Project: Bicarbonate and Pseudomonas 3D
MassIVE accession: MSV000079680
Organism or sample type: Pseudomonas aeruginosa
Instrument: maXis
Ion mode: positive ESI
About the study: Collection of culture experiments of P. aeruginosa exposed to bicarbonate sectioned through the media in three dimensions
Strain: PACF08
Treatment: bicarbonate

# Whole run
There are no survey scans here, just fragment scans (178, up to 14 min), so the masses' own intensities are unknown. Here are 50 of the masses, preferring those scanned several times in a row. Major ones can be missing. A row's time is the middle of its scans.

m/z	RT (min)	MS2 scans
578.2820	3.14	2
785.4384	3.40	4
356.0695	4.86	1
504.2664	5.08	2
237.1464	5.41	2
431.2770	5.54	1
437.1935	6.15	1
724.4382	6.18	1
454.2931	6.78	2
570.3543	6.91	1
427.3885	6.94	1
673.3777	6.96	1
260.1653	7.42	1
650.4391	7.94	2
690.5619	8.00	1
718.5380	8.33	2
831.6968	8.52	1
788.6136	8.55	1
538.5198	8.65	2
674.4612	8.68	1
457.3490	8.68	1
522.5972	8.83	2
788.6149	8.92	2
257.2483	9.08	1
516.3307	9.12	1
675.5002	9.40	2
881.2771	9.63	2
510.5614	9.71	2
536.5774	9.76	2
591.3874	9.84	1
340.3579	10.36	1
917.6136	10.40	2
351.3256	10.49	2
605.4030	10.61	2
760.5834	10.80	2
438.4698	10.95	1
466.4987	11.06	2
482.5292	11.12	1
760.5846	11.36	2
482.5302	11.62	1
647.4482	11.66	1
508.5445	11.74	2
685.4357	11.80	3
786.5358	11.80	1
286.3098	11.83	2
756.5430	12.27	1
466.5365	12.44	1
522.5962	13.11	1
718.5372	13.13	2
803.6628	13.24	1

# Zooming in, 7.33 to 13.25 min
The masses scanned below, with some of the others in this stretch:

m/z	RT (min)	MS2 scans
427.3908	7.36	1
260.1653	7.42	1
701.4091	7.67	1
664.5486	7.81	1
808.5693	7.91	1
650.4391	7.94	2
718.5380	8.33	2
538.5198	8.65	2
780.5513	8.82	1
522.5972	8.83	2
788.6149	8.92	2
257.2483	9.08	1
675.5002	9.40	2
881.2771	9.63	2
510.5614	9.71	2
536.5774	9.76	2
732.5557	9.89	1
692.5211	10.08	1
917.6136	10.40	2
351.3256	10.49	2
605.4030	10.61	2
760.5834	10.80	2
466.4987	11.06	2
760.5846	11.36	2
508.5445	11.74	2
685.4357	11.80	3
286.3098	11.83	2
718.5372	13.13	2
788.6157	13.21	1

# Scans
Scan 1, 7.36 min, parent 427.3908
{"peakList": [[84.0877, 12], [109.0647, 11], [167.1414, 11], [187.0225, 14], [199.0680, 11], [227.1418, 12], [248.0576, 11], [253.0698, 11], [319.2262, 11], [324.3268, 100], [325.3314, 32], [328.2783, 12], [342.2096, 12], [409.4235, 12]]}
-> Composition C25H51N2O3+; not identified further. A better scan would help confirm this.

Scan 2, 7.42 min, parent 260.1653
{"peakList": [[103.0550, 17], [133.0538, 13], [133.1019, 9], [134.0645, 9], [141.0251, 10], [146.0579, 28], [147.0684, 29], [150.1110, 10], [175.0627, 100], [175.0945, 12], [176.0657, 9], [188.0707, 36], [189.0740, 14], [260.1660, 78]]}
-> Likely 2-heptyl-3-hydroxy-4(1H)-Quinolone, CCCCCCCc1nc2ccccc2c(O)c1O or a close isomer (C16H21NO2, [M+H]+). Class: Quinolines and derivatives.
Chance of each structure for C16H21NO2 [M+H]+:
  2-heptyl-3-hydroxy-4(1H)-Quinolone, CCCCCCCc1nc2ccccc2c(O)c1O 0.43
  none of these 0.57
Assigned peaks:
  103.0550 = C8H7+
  133.1019 = C10H13+
  147.0684 = C9H9NO+•
  175.0627 = C10H9NO2+•
  188.0707 = C11H10NO2+
  260.1660 = precursor

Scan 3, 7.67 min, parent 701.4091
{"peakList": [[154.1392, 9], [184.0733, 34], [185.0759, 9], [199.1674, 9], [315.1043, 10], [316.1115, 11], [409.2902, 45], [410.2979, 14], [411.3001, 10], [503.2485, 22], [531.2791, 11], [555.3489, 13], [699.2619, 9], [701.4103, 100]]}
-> Neutral losses: C6H10O4 to 555.3489. Tentative formulas, best first: C41H54FN4O5+, score 0.28. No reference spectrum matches.

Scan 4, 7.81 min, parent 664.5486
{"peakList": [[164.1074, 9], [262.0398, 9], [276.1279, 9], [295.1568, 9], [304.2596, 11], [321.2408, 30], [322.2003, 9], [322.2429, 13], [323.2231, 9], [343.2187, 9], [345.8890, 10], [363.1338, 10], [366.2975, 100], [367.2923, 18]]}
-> Ion formula probably C40H74NO6+. A better scan would help confirm this.
Assigned peaks:
  164.1074 = C10H14NO+
  321.2408 = C20H33O3+
  322.2003 = C18H28NO4+
  323.2231 = C19H31O4+
  366.2975 = C22H40NO3+

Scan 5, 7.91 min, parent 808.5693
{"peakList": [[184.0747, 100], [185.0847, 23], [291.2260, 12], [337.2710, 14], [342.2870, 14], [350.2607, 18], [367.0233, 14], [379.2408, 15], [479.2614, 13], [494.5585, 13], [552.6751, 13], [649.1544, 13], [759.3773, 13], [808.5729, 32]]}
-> Likely formula C42H82NO11P ([M+H]+, ion C42H83NO11P+). Class: Glycerophospholipids.
Chance of each structure:
  CCCCCCCCCCCCCCCC(=O)OCC(COP(=O)([O-])OCC[N+](C)(C)C)OC(=O)CCCCCCCC1OOC(CCCCCCCC)O1 as [M+H]+ 0.38
  CCCCCCCCCCCCCCCC(=O)OCC(COP(=O)(O)OCC[N+](C)(C)C)OC(=O)CCCCCCCC1OOOC1CCCCCCCC as [M]+ 0.07
  none of these 0.55
Assigned peaks:
  184.0747 = C12H10NO+
  337.2710 = C21H37O3+
  479.2614 = C19H44O11P+
  808.5729 = precursor

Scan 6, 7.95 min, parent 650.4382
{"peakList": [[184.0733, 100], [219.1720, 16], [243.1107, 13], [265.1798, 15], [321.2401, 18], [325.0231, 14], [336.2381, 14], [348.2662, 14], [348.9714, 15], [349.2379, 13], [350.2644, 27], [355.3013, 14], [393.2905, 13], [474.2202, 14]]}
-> Tentatively the lipid PC 25:1;O (C33H64NO9P, [M+H]+).
Assigned peaks:
  184.0733 = C5H15NO4P+
  243.1107 = C11H17NO5+•
  265.1798 = C16H25O3+
  321.2401 = C20H33O3+
  336.2381 = C16H34NO6+
  349.2379 = C21H33O4+
  355.3013 = C25H39O+

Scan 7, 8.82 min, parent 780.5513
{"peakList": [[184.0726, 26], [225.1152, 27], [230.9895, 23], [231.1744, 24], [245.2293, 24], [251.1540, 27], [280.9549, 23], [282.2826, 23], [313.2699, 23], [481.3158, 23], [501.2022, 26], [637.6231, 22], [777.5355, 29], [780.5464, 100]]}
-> phosphatidylcholine; PC 36:5; C44H78NO8P; [M+H]+.
Assigned peaks:
  184.0726 = C5H15NO4P+
  225.1152 = C15H15NO+•
  231.1744 = C16H23O+
  780.5464 = precursor

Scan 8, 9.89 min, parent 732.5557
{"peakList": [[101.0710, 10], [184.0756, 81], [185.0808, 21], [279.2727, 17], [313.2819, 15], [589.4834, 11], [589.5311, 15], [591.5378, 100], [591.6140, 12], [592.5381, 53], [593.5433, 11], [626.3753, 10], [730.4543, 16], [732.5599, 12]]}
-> Composition C40H79NO8P+; not identified further. Class: Glycerophospholipids.
Assigned peaks:
  184.0756 = C12H10NO+
  589.4834 = C37H65O5+
  589.5311 = C35H74O4P+
  591.5378 = C38H71O4+
  592.5381 = C34H75NO4P+
  732.5599 = precursor

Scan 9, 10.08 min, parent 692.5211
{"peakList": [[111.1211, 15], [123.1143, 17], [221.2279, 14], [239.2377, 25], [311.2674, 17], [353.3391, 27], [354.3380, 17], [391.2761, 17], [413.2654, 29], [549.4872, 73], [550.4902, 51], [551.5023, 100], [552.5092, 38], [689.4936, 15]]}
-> Composition C37H75NO8P+; not identified further. Class: Glycerophospholipids.
Assigned peaks:
  239.2377 = C16H31O+
  353.3391 = C23H45O2+
  354.3380 = C22H44NO2+
  413.2654 = C19H42O7P+
  549.4872 = C35H65O4+
  551.5023 = C35H67O4+

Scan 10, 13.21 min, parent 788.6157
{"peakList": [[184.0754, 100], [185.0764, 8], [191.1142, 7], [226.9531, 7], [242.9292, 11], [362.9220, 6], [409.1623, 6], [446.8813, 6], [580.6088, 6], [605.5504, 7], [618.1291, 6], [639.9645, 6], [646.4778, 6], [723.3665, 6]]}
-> Composition C44H87NO8P+; not identified further. Class: Glycerophospholipids.
Assigned peaks:
  184.0754 = C12H10NO+
  605.5504 = C39H73O4+
  646.4778 = C35H69NO7P+

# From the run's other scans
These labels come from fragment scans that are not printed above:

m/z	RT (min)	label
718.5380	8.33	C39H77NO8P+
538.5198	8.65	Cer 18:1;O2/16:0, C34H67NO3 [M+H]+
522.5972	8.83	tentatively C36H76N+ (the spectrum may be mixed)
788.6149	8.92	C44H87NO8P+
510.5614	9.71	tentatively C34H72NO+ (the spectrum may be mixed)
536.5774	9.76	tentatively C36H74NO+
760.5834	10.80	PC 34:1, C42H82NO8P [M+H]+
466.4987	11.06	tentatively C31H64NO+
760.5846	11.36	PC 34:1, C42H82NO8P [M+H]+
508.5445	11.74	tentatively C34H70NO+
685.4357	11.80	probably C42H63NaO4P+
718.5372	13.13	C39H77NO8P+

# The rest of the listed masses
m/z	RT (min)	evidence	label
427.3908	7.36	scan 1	probably C25H51N2O3+
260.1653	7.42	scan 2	likely 2-heptyl-3-hydroxy-4(1H)-Quinolone or an isomer, C16H21NO2 [M+H]+
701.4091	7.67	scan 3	unlabelled
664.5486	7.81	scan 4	tentatively C40H74NO6+
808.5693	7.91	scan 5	probably C42H82NO11P [M+H]+
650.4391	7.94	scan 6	tentatively PC 25:1;O, C33H64NO9P [M+H]+
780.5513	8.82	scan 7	PC 36:5, C44H78NO8P [M+H]+
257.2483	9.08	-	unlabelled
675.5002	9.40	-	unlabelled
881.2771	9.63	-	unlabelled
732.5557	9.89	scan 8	C40H79NO8P+
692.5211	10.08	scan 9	C37H75NO8P+
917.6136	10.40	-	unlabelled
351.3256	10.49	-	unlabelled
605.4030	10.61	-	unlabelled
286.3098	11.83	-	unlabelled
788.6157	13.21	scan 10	C44H87NO8P+